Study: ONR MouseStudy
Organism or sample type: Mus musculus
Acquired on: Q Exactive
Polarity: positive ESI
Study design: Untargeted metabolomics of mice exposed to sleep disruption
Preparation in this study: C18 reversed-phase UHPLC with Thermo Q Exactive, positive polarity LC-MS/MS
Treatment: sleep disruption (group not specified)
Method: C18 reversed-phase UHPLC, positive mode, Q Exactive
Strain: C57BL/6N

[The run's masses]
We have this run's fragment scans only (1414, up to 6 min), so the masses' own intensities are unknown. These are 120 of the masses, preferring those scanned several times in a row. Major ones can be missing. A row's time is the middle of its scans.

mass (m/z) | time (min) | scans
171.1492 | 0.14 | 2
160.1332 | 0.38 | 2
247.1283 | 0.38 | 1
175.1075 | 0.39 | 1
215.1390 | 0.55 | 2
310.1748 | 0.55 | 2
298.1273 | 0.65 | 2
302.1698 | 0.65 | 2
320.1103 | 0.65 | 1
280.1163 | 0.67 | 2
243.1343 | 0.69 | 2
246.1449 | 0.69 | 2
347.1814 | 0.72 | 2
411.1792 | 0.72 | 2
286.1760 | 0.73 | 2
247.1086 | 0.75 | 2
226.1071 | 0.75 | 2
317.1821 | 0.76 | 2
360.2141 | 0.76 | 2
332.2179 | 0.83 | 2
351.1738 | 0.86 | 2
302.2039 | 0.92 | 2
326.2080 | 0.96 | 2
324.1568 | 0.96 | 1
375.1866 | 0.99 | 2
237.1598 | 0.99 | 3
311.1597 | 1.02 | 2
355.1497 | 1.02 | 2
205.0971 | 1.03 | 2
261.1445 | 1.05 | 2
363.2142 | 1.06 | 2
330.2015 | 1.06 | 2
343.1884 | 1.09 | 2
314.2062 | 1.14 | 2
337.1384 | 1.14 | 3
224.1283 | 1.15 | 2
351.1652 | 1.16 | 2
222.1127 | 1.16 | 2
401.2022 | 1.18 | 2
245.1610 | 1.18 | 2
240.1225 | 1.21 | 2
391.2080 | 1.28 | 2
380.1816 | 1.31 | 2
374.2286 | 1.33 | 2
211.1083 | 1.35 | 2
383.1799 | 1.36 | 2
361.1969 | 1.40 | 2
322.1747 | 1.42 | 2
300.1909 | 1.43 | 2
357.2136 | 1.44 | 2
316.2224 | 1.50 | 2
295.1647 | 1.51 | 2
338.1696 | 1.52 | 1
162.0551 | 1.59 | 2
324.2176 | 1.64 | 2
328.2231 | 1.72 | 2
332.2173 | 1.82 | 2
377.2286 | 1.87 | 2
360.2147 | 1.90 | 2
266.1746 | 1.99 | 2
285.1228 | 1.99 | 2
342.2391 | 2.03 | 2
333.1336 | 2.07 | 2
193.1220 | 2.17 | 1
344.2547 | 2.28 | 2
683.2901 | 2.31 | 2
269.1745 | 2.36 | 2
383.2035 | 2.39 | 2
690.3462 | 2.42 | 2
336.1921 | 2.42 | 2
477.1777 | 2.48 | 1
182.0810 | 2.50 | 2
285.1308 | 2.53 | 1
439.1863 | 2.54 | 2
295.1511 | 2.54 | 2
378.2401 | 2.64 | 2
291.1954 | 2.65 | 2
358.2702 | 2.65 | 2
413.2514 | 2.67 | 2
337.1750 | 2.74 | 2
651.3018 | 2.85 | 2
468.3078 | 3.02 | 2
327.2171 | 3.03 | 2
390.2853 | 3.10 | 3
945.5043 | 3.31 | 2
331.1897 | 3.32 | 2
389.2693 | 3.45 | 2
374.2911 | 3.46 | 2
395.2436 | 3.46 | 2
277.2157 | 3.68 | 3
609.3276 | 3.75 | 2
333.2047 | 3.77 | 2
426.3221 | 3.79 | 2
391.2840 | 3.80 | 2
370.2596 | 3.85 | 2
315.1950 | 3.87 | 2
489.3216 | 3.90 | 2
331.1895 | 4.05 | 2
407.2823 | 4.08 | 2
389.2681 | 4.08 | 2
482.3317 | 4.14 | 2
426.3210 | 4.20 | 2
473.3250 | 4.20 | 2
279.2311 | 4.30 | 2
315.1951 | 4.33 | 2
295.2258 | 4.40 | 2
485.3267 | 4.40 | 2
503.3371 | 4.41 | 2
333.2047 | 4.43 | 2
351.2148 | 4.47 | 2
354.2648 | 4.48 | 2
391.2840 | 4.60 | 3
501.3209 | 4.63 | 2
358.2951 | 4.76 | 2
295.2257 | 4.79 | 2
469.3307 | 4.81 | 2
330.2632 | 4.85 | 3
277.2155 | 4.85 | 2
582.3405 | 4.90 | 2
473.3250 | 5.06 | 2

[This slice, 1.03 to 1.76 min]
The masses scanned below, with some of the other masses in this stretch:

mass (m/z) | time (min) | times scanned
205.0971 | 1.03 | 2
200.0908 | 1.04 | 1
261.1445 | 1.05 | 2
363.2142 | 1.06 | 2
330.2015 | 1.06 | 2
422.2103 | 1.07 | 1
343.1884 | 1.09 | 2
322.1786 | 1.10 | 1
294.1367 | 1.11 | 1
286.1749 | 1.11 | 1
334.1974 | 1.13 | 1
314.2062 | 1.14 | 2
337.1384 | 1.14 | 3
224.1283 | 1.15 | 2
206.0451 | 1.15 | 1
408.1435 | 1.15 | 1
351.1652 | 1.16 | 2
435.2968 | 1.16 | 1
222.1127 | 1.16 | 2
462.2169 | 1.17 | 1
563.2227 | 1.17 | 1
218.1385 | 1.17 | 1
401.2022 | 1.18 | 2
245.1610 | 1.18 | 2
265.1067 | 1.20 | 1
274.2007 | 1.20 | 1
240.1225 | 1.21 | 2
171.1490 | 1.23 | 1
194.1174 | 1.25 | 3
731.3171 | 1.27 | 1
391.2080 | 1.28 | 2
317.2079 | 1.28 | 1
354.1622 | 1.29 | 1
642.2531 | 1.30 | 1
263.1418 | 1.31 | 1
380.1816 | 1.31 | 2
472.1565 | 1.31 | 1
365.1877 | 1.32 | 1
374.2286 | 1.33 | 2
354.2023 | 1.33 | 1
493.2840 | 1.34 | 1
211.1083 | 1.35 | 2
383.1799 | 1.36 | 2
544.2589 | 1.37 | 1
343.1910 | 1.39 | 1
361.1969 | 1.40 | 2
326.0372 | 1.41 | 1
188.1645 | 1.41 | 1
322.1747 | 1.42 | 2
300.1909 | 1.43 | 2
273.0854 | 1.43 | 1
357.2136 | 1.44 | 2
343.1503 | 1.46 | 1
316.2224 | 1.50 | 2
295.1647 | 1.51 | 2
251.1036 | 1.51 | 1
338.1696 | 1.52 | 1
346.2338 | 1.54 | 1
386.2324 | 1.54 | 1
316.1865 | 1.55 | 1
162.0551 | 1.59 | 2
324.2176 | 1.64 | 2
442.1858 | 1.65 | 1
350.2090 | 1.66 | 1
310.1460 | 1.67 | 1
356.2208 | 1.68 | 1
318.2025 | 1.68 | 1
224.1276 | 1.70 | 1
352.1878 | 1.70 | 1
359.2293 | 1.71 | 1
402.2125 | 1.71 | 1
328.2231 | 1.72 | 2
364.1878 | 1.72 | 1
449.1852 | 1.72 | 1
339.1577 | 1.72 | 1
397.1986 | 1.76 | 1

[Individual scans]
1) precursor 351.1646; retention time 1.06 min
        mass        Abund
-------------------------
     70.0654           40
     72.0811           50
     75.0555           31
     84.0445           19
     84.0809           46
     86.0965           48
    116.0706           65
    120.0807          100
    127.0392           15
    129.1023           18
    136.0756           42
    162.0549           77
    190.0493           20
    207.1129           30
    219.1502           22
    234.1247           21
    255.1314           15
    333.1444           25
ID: Tentatively Gly-Gln-Phe, NCC(=O)NC(CCC(N)=O)C(=O)NC(Cc1ccccc1)C(=O)O or a related isomer (C16H22N4O5, [M+H]+). Confidence 0.51. Class: Carboxylic acids and derivatives.
Possible structures for C16H22N4O5 [M+H]+ (probability):
- Gly-Gln-Phe, NCC(=O)NC(CCC(N)=O)C(=O)NC(Cc1ccccc1)C(=O)O (0.41)
- Gly-Phe-Gln, NCC(=O)NC(Cc1ccccc1)C(=O)NC(CCC(N)=O)C(=O)O (0.04)
- other (0.55)
Peak formulas, by exact mass:
- 219.1502 C13H19N2O+
- 207.1129 C11H15N2O2+
- 190.0493 C10H8NO3+
- 162.0549 C9H8NO2+
- 136.0756 C8H10NO+
- 129.1023 C6H13N2O+
- 127.0392 C6H7O3+
- 120.0807 C8H10N+
- 116.0706 C5H10NO2+
- 86.0965 C5H12N+
- 84.0809 C5H10N+
- 84.0445 C4H6NO+
- 75.0555 C2H7N2O+
- 72.0811 C4H10N+
- 70.0654 C4H8N+

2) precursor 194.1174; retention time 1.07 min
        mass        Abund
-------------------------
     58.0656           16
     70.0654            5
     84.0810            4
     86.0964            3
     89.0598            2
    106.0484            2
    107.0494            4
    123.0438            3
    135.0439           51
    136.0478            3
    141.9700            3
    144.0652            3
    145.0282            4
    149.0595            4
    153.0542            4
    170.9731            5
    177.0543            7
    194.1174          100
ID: Ion C11H16NO2+, likely [M+H]+ of C11H15NO2; structure open. Confidence 0.81.
Peak formulas, by exact mass:
- 194.1174 C11H16NO2+ (precursor)
- 149.0595 C9H9O2+
- 135.0439 C8H7O2+
- 123.0438 C7H7O2+
- 107.0494 C7H7O+
- 86.0964 C5H12N+
- 84.0810 C5H10N+
- 70.0654 C4H8N+
- 58.0656 C3H8N+

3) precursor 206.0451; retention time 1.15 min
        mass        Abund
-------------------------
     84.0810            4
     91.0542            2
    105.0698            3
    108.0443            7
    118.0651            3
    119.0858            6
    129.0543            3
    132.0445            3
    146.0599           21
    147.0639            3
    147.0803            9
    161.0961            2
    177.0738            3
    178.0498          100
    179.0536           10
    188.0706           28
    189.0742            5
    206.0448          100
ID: Likely xanthurenic acid, O=C(O)c1cc(O)c2cccc(O)c2n1 (C10H7NO4, [M+H]+). Confidence 0.73. Class: Quinolines and derivatives.
Possible structures for C10H7NO4 [M+H]+ (probability):
- xanthurenic acid, O=C(O)c1cc(O)c2cccc(O)c2n1 (0.73)
- other (0.27)
Peak formulas, by exact mass:
- 206.0448 C10H8NO4+ (precursor)
- 178.0498 C9H8NO3+
- 108.0443 C6H6NO+

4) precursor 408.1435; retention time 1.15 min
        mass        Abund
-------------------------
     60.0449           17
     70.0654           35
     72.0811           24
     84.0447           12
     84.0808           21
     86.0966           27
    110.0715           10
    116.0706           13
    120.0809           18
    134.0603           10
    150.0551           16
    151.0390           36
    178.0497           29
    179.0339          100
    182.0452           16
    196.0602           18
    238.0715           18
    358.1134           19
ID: Tentative formulas, best first: C23H22NO6+ 0.73; C15H26N3O8S+ 0.11. Assuming C23H22NO6+: assigned ions: 238.0715 C11H12NO5+, 196.0602 C9H10NO4+, 182.0452 C8H8NO4+, 179.0339 C9H7O4+, 178.0497 C9H8NO3+, 151.0390 C8H7O3+, 150.0551 C8H8NO2+, 134.0603 C8H8NO+, 120.0809 C8H10N+, 116.0706 C5H10NO2+, 86.0966 C5H12N+, 84.0808 C5H10N+, 84.0447 C4H6NO+, 72.0811 C4H10N+, 70.0654 C4H8N+, 60.0449 C2H6NO+. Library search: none.

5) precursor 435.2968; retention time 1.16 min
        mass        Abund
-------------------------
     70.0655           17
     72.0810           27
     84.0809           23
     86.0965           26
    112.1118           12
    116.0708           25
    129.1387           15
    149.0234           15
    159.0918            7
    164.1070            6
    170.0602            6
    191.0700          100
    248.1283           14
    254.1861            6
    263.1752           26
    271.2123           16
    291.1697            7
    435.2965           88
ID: Best ion formula, uncertain: C23H39N4O4+. A better scan would help confirm this. Confidence 0.72.
Peak formulas, by exact mass:
- 435.2965 C23H39N4O4+ (precursor)
- 291.1697 C16H23N2O3+
- 271.2123 C13H27N4O2+
- 263.1752 C15H23N2O2+
- 254.1861 C13H24N3O2+
- 248.1283 C14H18NO3+
- 191.0700 C11H11O3+
- 170.0602 C11H8NO+
- 164.1070 C10H14NO+
- 159.0918 C10H11N2+
- 149.0234 C8H5O3+
- 129.1387 C7H17N2+
- 116.0708 C5H10NO2+
- 112.1118 C7H14N+
- 86.0965 C5H12N+
- 84.0809 C5H10N+
- 72.0810 C4H10N+
- 70.0655 C4H8N+

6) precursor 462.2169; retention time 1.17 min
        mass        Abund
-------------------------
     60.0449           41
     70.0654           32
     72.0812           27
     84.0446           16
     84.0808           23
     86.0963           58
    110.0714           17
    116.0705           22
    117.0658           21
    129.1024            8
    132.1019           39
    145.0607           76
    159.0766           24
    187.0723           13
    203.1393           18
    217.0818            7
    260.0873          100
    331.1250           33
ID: Ion C18H32N5O9+, likely [M+H]+ of C18H31N5O9; structure open. A better scan would help confirm this. Confidence 0.81.
Peak formulas, by exact mass:
- 331.1250 C12H19N4O7+
- 260.0873 C9H14N3O6+
- 217.0818 C8H13N2O5+
- 203.1393 C9H19N2O3+
- 187.0723 C7H11N2O4+
- 159.0766 C6H11N2O3+
- 145.0607 C5H9N2O3+
- 132.1019 C6H14NO2+
- 129.1024 C6H13N2O+
- 117.0658 C4H9N2O2+
- 116.0705 C5H10NO2+
- 110.0714 C5H8N3+
- 86.0963 C5H12N+
- 84.0808 C5H10N+
- 84.0446 C4H6NO+
- 72.0812 C4H10N+
- 70.0654 C4H8N+
- 60.0449 C2H6NO+

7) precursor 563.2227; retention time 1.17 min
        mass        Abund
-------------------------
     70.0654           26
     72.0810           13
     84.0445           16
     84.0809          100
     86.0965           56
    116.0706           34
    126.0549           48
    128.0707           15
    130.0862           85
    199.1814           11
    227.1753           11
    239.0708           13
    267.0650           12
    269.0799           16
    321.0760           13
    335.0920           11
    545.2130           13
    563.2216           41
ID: Best ion formula, uncertain: C27H35N2O11+. A better scan would help confirm this. Confidence 0.71.
Peak formulas, by exact mass:
- 563.2216 C27H35N2O11+ (precursor)
- 545.2130 C27H33N2O10+
- 269.0799 C16H13O4+
- 267.0650 C16H11O4+
- 239.0708 C15H11O3+
- 227.1753 C12H23N2O2+
- 199.1814 C11H23N2O+
- 130.0862 C6H12NO2+
- 128.0707 C6H10NO2+
- 126.0549 C6H8NO2+
- 116.0706 C5H10NO2+
- 86.0965 C5H12N+
- 84.0809 C5H10N+
- 84.0445 C4H6NO+
- 72.0810 C4H10N+
- 70.0654 C4H8N+

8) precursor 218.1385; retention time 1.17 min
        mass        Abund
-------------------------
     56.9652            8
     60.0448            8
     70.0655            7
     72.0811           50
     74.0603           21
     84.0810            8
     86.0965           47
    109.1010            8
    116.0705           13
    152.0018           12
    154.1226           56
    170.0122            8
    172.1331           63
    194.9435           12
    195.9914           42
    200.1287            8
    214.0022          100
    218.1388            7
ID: The ion is C10H20NO4+. Confidence 1.00. Class: Carboxylic acids and derivatives.
Peak formulas, by exact mass:
- 218.1388 C10H20NO4+ (precursor)
- 200.1287 C10H18NO3+
- 172.1331 C9H18NO2+
- 154.1226 C9H16NO+
- 116.0705 C5H10NO2+
- 109.1010 C8H13+
- 86.0965 C5H12N+
- 84.0810 C5H10N+
- 74.0603 C3H8NO+
- 72.0811 C4H10N+
- 70.0655 C4H8N+
- 60.0448 C2H6NO+

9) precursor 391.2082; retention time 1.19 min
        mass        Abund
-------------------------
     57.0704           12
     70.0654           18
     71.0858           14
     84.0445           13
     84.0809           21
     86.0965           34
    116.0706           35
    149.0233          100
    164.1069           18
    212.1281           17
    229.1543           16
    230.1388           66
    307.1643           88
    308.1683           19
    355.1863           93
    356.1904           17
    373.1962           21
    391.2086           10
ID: Losses from the precursor: 2 H2O to 355.1863, C6H10O5 to 229.1543. By mass alone: 116.0706 C5H10NO2+, 86.0965 C5H12N+, 84.0809 C5H10N+, 84.0445 C4H6NO+, 71.0858 C5H11+, 70.0654 C4H8N+, 57.0704 C4H9+. Possible markers: 86.0965 (leucine or isoleucine immonium), 84.0809 (lysine or pipecolate immonium), 70.0654 (proline immonium). Formula: undetermined. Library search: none.

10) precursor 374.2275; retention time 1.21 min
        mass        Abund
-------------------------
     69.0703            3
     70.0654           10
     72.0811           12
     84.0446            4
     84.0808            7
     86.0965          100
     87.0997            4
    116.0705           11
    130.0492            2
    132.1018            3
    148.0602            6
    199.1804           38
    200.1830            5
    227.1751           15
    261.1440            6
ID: Tentatively Ile-Ile-Glu, CCC(C)C(N)C(=O)NC(C(=O)NC(CCC(=O)O)C(=O)O)C(C)CC or a related isomer (C17H31N3O6, [M+H]+). Confidence 0.51.
Possible structures for C17H31N3O6 [M+H]+ (probability):
- Ile-Ile-Glu, CCC(C)C(N)C(=O)NC(C(=O)NC(CCC(=O)O)C(=O)O)C(C)CC (0.16)
- Leu-Leu-Glu, CC(C)CC(N)C(=O)NC(CC(C)C)C(=O)NC(CCC(=O)O)C(=O)O (0.10)
- Ile-Leu-Glu, CCC(C)C(N)C(=O)NC(CC(C)C)C(=O)NC(CCC(=O)O)C(=O)O (0.07)
- Leu-Ile-Glu, CCC(C)C(NC(=O)C(N)CC(C)C)C(=O)NC(CCC(=O)O)C(=O)O (0.05)
- other (0.62)
Peak formulas, by exact mass:
- 261.1440 C11H21N2O5+
- 227.1751 C12H23N2O2+
- 199.1804 C11H23N2O+
- 148.0602 C5H10NO4+
- 116.0705 C5H10NO2+
- 86.0965 C5H12N+
- 84.0808 C5H10N+
- 72.0811 C4H10N+
- 70.0654 C4H8N+

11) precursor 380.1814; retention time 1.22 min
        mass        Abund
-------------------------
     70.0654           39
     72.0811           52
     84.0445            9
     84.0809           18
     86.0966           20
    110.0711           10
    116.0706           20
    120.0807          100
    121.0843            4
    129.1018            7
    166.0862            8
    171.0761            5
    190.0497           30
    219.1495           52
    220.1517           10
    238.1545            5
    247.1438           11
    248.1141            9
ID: Tentatively Val-Phe-Asp, CC(C)C(N)C(=O)NC(Cc1ccccc1)C(=O)NC(CC(=O)O)C(=O)O or a related isomer (C18H25N3O6, [M+H]+). Confidence 0.68. Class: Polypeptides.
Peak formulas, by exact mass:
- 248.1141 C10H18NO6+
- 247.1438 C14H19N2O2+
- 238.1545 C12H20N3O2+
- 219.1495 C13H19N2O+
- 190.0497 C10H8NO3+
- 171.0761 C7H11N2O3+
- 166.0862 C9H12NO2+
- 129.1018 C6H13N2O+
- 120.0807 C8H10N+
- 116.0706 C5H10NO2+
- 110.0711 C5H8N3+
- 86.0966 C5H12N+
- 84.0809 C5H10N+
- 84.0445 C4H6NO+
- 72.0811 C4H10N+
- 70.0654 C4H8N+

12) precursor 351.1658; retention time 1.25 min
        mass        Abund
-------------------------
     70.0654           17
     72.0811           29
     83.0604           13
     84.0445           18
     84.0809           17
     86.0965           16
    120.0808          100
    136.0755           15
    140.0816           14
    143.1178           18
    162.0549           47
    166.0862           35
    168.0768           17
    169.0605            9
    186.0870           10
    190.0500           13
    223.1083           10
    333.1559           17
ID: [M+H]+ of C16H22N4O5; probably Gln-Gly-Phe, NC(=O)CCC(N)C(=O)NCC(=O)NC(Cc1ccccc1)C(=O)O or a near isomer. Confidence 0.74. Class: Polypeptides.
Peak formulas, by exact mass:
- 333.1559 C16H21N4O4+
- 223.1083 C11H15N2O3+
- 190.0500 C10H8NO3+
- 186.0870 C7H12N3O3+
- 169.0605 C7H9N2O3+
- 168.0768 C7H10N3O2+
- 166.0862 C9H12NO2+
- 162.0549 C9H8NO2+
- 143.1178 C7H15N2O+
- 140.0816 C6H10N3O+
- 136.0755 C8H10NO+
- 120.0808 C8H10N+
- 86.0965 C5H12N+
- 84.0809 C5H10N+
- 84.0445 C4H6NO+
- 83.0604 C4H7N2+
- 72.0811 C4H10N+
- 70.0654 C4H8N+

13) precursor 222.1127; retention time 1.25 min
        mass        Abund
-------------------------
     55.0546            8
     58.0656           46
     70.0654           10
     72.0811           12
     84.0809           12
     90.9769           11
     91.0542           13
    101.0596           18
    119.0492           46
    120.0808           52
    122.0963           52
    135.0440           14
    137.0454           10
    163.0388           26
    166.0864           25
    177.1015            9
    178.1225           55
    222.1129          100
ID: The ion is C12H16NO3+. A better scan would help confirm this. Confidence 0.98.
Peak formulas, by exact mass:
- 222.1129 C12H16NO3+ (precursor)
- 178.1225 C11H16NO+
- 166.0864 C9H12NO2+
- 163.0388 C9H7O3+
- 135.0440 C8H7O2+
- 122.0963 C8H12N+
- 120.0808 C8H10N+
- 119.0492 C8H7O+
- 101.0596 C5H9O2+
- 91.0542 C7H7+
- 84.0809 C5H10N+
- 72.0811 C4H10N+
- 70.0654 C4H8N+
- 58.0656 C3H8N+
- 55.0546 C4H7+

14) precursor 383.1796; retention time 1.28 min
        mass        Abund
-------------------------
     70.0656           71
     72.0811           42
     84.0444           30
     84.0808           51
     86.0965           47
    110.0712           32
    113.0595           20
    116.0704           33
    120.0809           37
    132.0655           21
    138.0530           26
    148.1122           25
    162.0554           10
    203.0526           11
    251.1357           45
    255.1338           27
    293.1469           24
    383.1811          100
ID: Ion C16H28N2NaO7+, likely [M+Na]+ of C16H28N2O7; structure open. This ion alone may not settle the call. Confidence 0.71.
Peak formulas, by exact mass:
- 383.1811 C16H28N2NaO7+ (precursor)
- 293.1469 C13H22N2NaO4+
- 255.1338 C12H19N2O4+
- 251.1357 C11H20N2NaO3+
- 203.0526 C6H12NaO6+
- 162.0554 C9H8NO2+
- 148.1122 C10H14N+
- 138.0530 C5H9NNaO2+
- 132.0655 C5H10NO3+
- 120.0809 C8H10N+
- 116.0704 C5H10NO2+
- 113.0595 C6H9O2+
- 86.0965 C5H12N+
- 84.0808 C5H10N+
- 84.0444 C4H6NO+
- 72.0811 C4H10N+
- 70.0656 C4H8N+

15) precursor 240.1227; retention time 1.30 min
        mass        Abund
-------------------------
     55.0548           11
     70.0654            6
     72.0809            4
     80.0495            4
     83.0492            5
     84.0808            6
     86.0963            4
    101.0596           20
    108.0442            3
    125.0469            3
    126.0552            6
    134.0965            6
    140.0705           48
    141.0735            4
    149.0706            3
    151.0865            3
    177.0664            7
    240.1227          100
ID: The ion is C12H18NO4+. A better scan would help confirm this. Confidence 0.95.
Peak formulas, by exact mass:
- 240.1227 C12H18NO4+ (precursor)
- 101.0596 C5H9O2+
- 83.0492 C5H7O+
- 55.0548 C4H7+

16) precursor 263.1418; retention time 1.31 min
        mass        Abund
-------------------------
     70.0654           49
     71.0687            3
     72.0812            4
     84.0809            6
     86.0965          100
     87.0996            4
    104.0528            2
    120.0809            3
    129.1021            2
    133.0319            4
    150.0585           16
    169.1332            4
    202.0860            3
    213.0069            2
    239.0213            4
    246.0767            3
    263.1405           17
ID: Ion C11H23N2O3S+, likely [M+H]+ of C11H22N2O3S; structure open. Confidence 0.93.
Possible structures for C11H22N2O3S [M+H]+ (probability):
- Leu-met, CSCCC(NC(=O)C(N)CC(C)C)C(=O)O (0.17)
- H-Ile-Met-OH, CCC(C)C(N)C(=O)NC(CCSC)C(=O)O (0.07)
- other (0.76)
Peak formulas, by exact mass:
- 263.1405 C11H23N2O3S+ (precursor)
- 169.1332 C9H17N2O+
- 150.0585 C5H12NO2S+
- 86.0965 C5H12N+
- 84.0809 C5H10N+
- 72.0812 C4H10N+
- 70.0654 C4H8N+

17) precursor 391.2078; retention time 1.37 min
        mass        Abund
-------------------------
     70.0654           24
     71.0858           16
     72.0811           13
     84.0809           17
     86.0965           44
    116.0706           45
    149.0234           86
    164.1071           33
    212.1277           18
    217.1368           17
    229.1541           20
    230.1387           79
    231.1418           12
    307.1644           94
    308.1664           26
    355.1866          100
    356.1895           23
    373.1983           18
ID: Ion C17H31N2O8+, likely [M+H]+ of C17H30N2O8; structure open. Confidence 0.87. Class: Carboxylic acids and derivatives. A better scan would help confirm this.
Possible structures for C17H30N2O8 [M+H]+ (probability):
- CC(C)CC(NCC(=O)C(O)C(O)C(O)CO)C(=O)N1CCCC1C(=O)O (in silico) (0.12)
- other (0.88)
Peak formulas, by exact mass:
- 373.1983 C17H29N2O7+
- 355.1866 C17H27N2O6+
- 307.1644 C16H23N2O4+
- 230.1387 C11H20NO4+
- 229.1541 C11H21N2O3+
- 212.1277 C11H18NO3+
- 164.1071 C10H14NO+
- 149.0234 C8H5O3+
- 116.0706 C5H10NO2+
- 86.0965 C5H12N+
- 84.0809 C5H10N+
- 72.0811 C4H10N+
- 71.0858 C5H11+
- 70.0654 C4H8N+

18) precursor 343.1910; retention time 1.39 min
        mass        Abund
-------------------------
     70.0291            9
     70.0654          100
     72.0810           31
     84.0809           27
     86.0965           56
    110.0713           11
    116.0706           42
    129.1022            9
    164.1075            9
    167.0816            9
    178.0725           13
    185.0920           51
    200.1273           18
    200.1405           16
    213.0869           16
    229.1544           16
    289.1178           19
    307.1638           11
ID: By mass alone: 164.1075 C10H14NO+, 116.0706 C5H10NO2+, 86.0965 C5H12N+, 84.0809 C5H10N+, 72.0810 C4H10N+, 70.0654 C4H8N+, 70.0291 C3H4NO+. Possible markers: 86.0965 (leucine or isoleucine immonium), 84.0809 (lysine or pipecolate immonium), 70.0654 (proline immonium). Formula: undetermined. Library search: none.

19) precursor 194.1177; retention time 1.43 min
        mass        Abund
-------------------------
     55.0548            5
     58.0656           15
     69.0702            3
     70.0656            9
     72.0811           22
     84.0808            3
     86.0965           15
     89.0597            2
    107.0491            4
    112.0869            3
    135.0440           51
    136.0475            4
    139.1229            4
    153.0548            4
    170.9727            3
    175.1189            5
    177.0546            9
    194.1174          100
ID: Ion C11H16NO2+, likely [M+H]+ of C11H15NO2; structure open. Confidence 0.72.
Possible structures for C11H15NO2 [M+H]+ (probability):
- Butyl 4-aminobenzoate, CCCCOC(=O)c1ccc(N)cc1 (0.07)
- 1,3-Benzodioxolylbutanamine, CCC(N)Cc1ccc2c(c1)OCO2 (0.05)
- other (0.88)
Peak formulas, by exact mass:
- 194.1174 C11H16NO2+ (precursor)
- 135.0440 C8H7O2+
- 107.0491 C7H7O+
- 86.0965 C5H12N+
- 84.0808 C5H10N+
- 72.0811 C4H10N+
- 70.0656 C4H8N+
- 69.0702 C5H9+
- 58.0656 C3H8N+
- 55.0548 C4H7+

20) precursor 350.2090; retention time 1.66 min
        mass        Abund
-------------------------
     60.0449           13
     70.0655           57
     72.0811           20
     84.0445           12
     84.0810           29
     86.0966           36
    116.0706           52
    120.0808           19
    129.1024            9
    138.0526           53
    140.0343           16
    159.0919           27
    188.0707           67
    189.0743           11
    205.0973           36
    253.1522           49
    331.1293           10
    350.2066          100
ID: By mass alone: 159.0919 C10H11N2+, 140.0343 C6H6NO3+, 129.1024 C6H13N2O+, 120.0808 C8H10N+, 116.0706 C5H10NO2+, 86.0966 C5H12N+, 84.0810 C5H10N+, 84.0445 C4H6NO+, 72.0811 C4H10N+, 70.0655 C4H8N+, 60.0449 C2H6NO+. Possible markers: 159.0919 (tryptophan immonium), 120.0808 (phenylalanine immonium), 86.0966 (leucine or isoleucine immonium). Tentative formulas, best first: C16H33NO5P+ 0.22. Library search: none.

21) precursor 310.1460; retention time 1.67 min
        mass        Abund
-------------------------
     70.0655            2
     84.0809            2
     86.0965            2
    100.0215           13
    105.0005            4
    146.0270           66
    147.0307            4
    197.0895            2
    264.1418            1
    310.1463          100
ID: Tentative formulas, best first: C16H24NO3S+ 0.83. The first would be C16H23NO3S as [M+H]+. Assuming C16H24NO3S+: fragment formulas: 146.0270 C5H8NO2S+, 105.0005 C3H5O2S+, 100.0215 C4H6NS+. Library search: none.

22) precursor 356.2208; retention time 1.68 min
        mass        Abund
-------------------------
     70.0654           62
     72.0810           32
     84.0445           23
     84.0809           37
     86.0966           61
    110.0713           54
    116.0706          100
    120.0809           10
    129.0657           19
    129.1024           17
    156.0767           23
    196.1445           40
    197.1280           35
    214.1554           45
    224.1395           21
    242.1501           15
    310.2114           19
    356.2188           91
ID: By mass alone: 129.1024 C6H13N2O+, 129.0657 C5H9N2O2+, 120.0809 C8H10N+, 116.0706 C5H10NO2+, 86.0966 C5H12N+, 84.0809 C5H10N+, 84.0445 C4H6NO+, 72.0810 C4H10N+, 70.0654 C4H8N+. Possible markers: 86.0966 (leucine or isoleucine immonium), 84.0809 (lysine or pipecolate immonium), 84.0445 (glutamate or glutamine fragment). Formula: undetermined. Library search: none.

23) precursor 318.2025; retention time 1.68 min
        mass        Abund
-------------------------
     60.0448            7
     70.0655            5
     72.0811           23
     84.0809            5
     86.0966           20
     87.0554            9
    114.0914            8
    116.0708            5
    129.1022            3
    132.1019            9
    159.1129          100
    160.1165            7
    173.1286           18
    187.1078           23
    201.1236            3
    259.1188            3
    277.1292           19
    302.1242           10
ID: Ion C14H28N3O5+, likely [M+H]+ of C14H27N3O5; structure open. Confidence 0.97. Class: Carboxylic acids and derivatives.
Possible structures for C14H27N3O5 [M+H]+ (probability):
- Ser-Val-Ile, CCC(C)C(NC(=O)C(NC(=O)C(N)CO)C(C)C)C(=O)O (0.20)
- Ser-Val-Leu, CC(C)CC(NC(=O)C(NC(=O)C(N)CO)C(C)C)C(=O)O (0.15)
- Ser-Leu-Val, CC(C)CC(NC(=O)C(N)CO)C(=O)NC(C(=O)O)C(C)C (0.07)
- other (0.58)
Peak formulas, by exact mass:
- 187.1078 C8H15N2O3+
- 173.1286 C8H17N2O2+
- 159.1129 C7H15N2O2+
- 132.1019 C6H14NO2+
- 116.0708 C5H10NO2+
- 114.0914 C6H12NO+
- 87.0554 C3H7N2O+
- 86.0966 C5H12N+
- 84.0809 C5H10N+
- 72.0811 C4H10N+
- 70.0655 C4H8N+
- 60.0448 C2H6NO+

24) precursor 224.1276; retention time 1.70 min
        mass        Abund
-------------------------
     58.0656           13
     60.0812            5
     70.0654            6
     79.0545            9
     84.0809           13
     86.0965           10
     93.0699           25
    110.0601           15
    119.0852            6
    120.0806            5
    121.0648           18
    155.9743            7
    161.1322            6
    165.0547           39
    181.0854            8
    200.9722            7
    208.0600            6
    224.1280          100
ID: Best ion formula, uncertain: C12H18NO3+. Confidence 0.90.
Peak formulas, by exact mass:
- 224.1280 C12H18NO3+ (precursor)
- 181.0854 C10H13O3+
- 165.0547 C9H9O3+
- 121.0648 C8H9O+
- 120.0806 C8H10N+
- 119.0852 C9H11+
- 110.0601 C6H8NO+
- 93.0699 C7H9+
- 86.0965 C5H12N+
- 84.0809 C5H10N+
- 79.0545 C6H7+
- 70.0654 C4H8N+
- 60.0812 C3H10N+
- 58.0656 C3H8N+

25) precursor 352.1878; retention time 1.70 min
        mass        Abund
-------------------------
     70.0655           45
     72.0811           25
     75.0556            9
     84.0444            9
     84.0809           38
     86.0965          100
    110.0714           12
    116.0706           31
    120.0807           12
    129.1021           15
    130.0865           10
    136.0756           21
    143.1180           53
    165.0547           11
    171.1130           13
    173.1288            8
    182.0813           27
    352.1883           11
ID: Ion C17H26N3O5+, likely [M+H]+ of C17H25N3O5; structure open. Confidence 0.97.
Possible structures for C17H25N3O5 [M+H]+ (probability):
- Gly-Leu-Tyr, CC(C)CC(NC(=O)CN)C(=O)NC(Cc1ccc(O)cc1)C(=O)O (0.07)
- Gly-Ile-Tyr, CCC(C)C(NC(=O)CN)C(=O)NC(Cc1ccc(O)cc1)C(=O)O (0.06)
- Ile-Gly-Tyr, CCC(C)C(N)C(=O)NCC(=O)NC(Cc1ccc(O)cc1)C(=O)O (0.06)
- Leu-Gly-Tyr, CC(C)CC(N)C(=O)NCC(=O)NC(Cc1ccc(O)cc1)C(=O)O (0.05)
- other (0.76)
Peak formulas, by exact mass:
- 352.1883 C17H26N3O5+ (precursor)
- 182.0813 C9H12NO3+
- 173.1288 C8H17N2O2+
- 171.1130 C8H15N2O2+
- 165.0547 C9H9O3+
- 143.1180 C7H15N2O+
- 136.0756 C8H10NO+
- 130.0865 C6H12NO2+
- 129.1021 C6H13N2O+
- 120.0807 C8H10N+
- 116.0706 C5H10NO2+
- 110.0714 C5H8N3+
- 86.0965 C5H12N+
- 84.0809 C5H10N+
- 84.0444 C4H6NO+
- 75.0556 C2H7N2O+
- 72.0811 C4H10N+
- 70.0655 C4H8N+

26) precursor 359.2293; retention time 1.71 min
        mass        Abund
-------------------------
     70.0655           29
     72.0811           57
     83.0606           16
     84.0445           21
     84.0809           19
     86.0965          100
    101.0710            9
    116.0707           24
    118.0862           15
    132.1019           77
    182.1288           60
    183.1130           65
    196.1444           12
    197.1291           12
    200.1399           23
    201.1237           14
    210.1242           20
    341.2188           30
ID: Tentatively Gln-Val-Leu, CC(C)CC(NC(=O)C(NC(=O)C(N)CCC(N)=O)C(C)C)C(=O)O or a related isomer (C16H30N4O5, [M+H]+). Confidence 0.52.
Possible structures for C16H30N4O5 [M+H]+ (probability):
- Gln-Val-Leu, CC(C)CC(NC(=O)C(NC(=O)C(N)CCC(N)=O)C(C)C)C(=O)O (0.33)
- Gln-Val-Ile, CCC(C)C(NC(=O)C(NC(=O)C(N)CCC(N)=O)C(C)C)C(=O)O (0.12)
- other (0.55)
Peak formulas, by exact mass:
- 341.2188 C16H29N4O4+
- 210.1242 C10H16N3O2+
- 201.1237 C9H17N2O3+
- 200.1399 C9H18N3O2+
- 197.1291 C10H17N2O2+
- 196.1444 C10H18N3O+
- 183.1130 C9H15N2O2+
- 182.1288 C9H16N3O+
- 132.1019 C6H14NO2+
- 118.0862 C5H12NO2+
- 116.0707 C5H10NO2+
- 101.0710 C4H9N2O+
- 86.0965 C5H12N+
- 84.0809 C5H10N+
- 84.0445 C4H6NO+
- 83.0606 C4H7N2+
- 72.0811 C4H10N+
- 70.0655 C4H8N+

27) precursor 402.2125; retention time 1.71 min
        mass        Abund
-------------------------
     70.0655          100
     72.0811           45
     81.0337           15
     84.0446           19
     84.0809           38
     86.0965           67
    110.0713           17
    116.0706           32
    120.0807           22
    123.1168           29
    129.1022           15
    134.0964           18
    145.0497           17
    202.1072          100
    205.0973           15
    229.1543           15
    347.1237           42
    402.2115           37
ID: Ion C19H32NO8+, likely [M+H]+ of C19H31NO8; structure open. Confidence 0.91. Class: Carboxylic acids and derivatives. A better scan would help confirm this.
Possible structures for C19H31NO8 [M+H]+ (probability):
- CC1(C)CC(OC(=O)CCC(=O)O)CC(C)(C)N1CCOC(=O)CCC(=O)O (in silico) (0.20)
- other (0.80)
Peak formulas, by exact mass:
- 402.2115 C19H32NO8+ (precursor)
- 202.1072 C9H16NO4+
- 145.0497 C6H9O4+
- 134.0964 C9H12N+
- 123.1168 C9H15+
- 120.0807 C8H10N+
- 116.0706 C5H10NO2+
- 86.0965 C5H12N+
- 84.0809 C5H10N+
- 84.0446 C4H6NO+
- 81.0337 C5H5O+
- 72.0811 C4H10N+
- 70.0655 C4H8N+

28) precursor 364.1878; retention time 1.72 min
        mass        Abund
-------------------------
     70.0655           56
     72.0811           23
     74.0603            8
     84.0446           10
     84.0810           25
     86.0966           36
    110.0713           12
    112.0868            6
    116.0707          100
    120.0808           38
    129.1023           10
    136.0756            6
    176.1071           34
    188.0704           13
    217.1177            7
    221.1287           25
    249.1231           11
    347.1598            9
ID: Best ion formula, uncertain: C18H26N3O5+. Confidence 0.69.
Peak formulas, by exact mass:
- 347.1598 C18H23N2O5+
- 249.1231 C13H17N2O3+
- 221.1287 C12H17N2O2+
- 217.1177 C9H17N2O4+
- 188.0704 C11H10NO2+
- 176.1071 C11H14NO+
- 136.0756 C8H10NO+
- 129.1023 C6H13N2O+
- 120.0808 C8H10N+
- 116.0707 C5H10NO2+
- 112.0868 C5H10N3+
- 110.0713 C5H8N3+
- 86.0966 C5H12N+
- 84.0810 C5H10N+
- 84.0446 C4H6NO+
- 74.0603 C3H8NO+
- 72.0811 C4H10N+
- 70.0655 C4H8N+

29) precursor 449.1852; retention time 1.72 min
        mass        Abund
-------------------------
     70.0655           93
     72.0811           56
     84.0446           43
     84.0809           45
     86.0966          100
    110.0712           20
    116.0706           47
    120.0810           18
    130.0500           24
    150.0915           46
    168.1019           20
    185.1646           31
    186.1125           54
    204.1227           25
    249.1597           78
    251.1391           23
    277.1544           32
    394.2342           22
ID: By mass alone: 150.0915 C9H12NO+, 130.0500 C5H8NO3+, 120.0810 C8H10N+, 116.0706 C5H10NO2+, 86.0966 C5H12N+, 84.0809 C5H10N+, 84.0446 C4H6NO+, 72.0811 C4H10N+, 70.0655 C4H8N+. Possible markers: 120.0810 (phenylalanine immonium), 86.0966 (leucine or isoleucine immonium), 84.0809 (lysine or pipecolate immonium). Tentative formulas, best first: C21H29N4O5S+ 0.11. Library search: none.

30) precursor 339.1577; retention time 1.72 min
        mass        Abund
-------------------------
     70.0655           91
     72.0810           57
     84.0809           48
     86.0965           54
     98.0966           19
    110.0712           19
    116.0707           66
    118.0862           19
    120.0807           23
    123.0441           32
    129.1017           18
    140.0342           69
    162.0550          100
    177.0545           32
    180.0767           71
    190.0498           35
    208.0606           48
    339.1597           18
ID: By mass alone: 123.0441 C7H7O2+, 120.0807 C8H10N+, 118.0862 C5H12NO2+, 116.0707 C5H10NO2+, 98.0966 C6H12N+, 86.0965 C5H12N+, 84.0809 C5H10N+, 72.0810 C4H10N+, 70.0655 C4H8N+. Possible markers: 120.0807 (phenylalanine immonium), 86.0965 (leucine or isoleucine immonium), 84.0809 (lysine or pipecolate immonium). Formula: undetermined. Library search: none.

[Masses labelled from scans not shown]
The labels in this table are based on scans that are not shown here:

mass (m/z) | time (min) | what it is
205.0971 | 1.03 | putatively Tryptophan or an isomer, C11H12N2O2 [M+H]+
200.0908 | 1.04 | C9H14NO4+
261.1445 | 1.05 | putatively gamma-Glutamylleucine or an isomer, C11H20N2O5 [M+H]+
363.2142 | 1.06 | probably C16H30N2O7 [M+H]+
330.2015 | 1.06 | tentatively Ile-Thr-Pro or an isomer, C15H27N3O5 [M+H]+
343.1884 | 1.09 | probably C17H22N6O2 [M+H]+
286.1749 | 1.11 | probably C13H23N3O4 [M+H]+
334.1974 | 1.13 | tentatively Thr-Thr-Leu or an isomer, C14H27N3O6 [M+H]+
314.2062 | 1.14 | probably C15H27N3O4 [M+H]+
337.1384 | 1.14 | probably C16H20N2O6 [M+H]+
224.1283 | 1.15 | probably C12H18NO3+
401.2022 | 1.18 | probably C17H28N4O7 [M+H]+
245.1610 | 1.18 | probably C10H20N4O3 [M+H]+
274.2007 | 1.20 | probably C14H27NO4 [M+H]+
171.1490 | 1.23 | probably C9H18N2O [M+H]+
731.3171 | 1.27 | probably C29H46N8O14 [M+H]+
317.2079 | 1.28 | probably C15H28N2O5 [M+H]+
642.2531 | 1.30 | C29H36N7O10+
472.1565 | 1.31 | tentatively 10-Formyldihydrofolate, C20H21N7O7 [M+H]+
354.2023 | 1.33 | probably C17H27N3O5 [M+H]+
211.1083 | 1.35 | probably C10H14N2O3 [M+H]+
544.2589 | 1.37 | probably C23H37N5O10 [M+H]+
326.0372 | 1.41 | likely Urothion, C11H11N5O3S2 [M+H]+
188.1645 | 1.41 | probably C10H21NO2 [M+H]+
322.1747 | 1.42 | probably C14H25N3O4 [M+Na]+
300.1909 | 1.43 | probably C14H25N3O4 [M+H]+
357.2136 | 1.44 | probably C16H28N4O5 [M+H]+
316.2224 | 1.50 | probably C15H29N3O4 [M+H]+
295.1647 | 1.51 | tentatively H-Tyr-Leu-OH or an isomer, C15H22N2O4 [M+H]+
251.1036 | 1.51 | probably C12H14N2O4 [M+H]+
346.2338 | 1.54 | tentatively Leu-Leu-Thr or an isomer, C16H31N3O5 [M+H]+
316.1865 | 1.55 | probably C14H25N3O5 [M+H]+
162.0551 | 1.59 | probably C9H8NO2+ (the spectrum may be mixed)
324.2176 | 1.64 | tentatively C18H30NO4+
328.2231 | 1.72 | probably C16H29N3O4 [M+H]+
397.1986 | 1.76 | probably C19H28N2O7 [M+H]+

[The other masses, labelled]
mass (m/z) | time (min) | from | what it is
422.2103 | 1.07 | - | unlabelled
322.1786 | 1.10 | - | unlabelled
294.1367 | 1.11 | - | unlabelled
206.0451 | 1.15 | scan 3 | likely xanthurenic acid, C10H7NO4 [M+H]+
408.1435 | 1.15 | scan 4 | unlabelled
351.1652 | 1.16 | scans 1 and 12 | likely Gln-Gly-Phe or an isomer, C16H22N4O5 [M+H]+
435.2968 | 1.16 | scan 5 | tentatively C23H39N4O4+
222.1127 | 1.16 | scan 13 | probably C12H16NO3+
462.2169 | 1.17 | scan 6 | probably C18H31N5O9 [M+H]+
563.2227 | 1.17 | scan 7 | tentatively C27H35N2O11+
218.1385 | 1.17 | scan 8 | C10H20NO4+
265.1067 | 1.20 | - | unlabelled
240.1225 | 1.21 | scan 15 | probably C12H18NO4+
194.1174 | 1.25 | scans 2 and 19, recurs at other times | probably C11H15NO2 [M+H]+ (perhaps background, or a peak's tail)
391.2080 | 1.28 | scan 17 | probably C17H30N2O8 [M+H]+
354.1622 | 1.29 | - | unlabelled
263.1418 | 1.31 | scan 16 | probably C11H22N2O3S [M+H]+
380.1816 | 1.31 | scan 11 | tentatively Val-Phe-Asp or an isomer, C18H25N3O6 [M+H]+
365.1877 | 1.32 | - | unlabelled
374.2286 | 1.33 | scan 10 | tentatively Ile-Ile-Glu or an isomer, C17H31N3O6 [M+H]+
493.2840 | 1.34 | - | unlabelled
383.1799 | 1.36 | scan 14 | probably C16H28N2O7 [M+Na]+
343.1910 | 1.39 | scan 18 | unlabelled
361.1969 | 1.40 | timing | probably [M+H]+ of the molecule that gives 383.1799 (C16H28N2O7)
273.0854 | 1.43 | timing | probably [M+Na]+ of the molecule that gives 251.1036 (C12H14N2O4)
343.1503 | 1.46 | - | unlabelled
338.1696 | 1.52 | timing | probably [M+Na]+ of the molecule that gives 316.1865 (C14H25N3O5)
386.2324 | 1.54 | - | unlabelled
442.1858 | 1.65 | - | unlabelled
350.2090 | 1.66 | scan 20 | unlabelled
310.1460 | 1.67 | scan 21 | unlabelled
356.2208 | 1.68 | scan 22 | unlabelled
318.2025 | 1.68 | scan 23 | probably C14H27N3O5 [M+H]+
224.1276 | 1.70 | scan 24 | tentatively C12H18NO3+
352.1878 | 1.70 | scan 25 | probably C17H25N3O5 [M+H]+
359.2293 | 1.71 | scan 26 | tentatively Gln-Val-Leu or an isomer, C16H30N4O5 [M+H]+
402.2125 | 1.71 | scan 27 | probably C19H31NO8 [M+H]+
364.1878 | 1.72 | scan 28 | tentatively C18H26N3O5+
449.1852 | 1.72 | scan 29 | unlabelled
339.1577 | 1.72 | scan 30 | unlabelled

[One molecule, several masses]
- At 1.36 min, 2 masses probably come from one molecule, C16H28N2O7: 383.1799 [M+Na]+ and 361.1969 [M+H]+.
- At 1.51 min, 2 masses probably come from one molecule, C12H14N2O4: 251.1036 [M+H]+ and 273.0854 [M+Na]+.
- At 1.55 min, 2 masses probably come from one molecule, C14H25N3O5: 316.1865 [M+H]+ and 338.1696 [M+Na]+.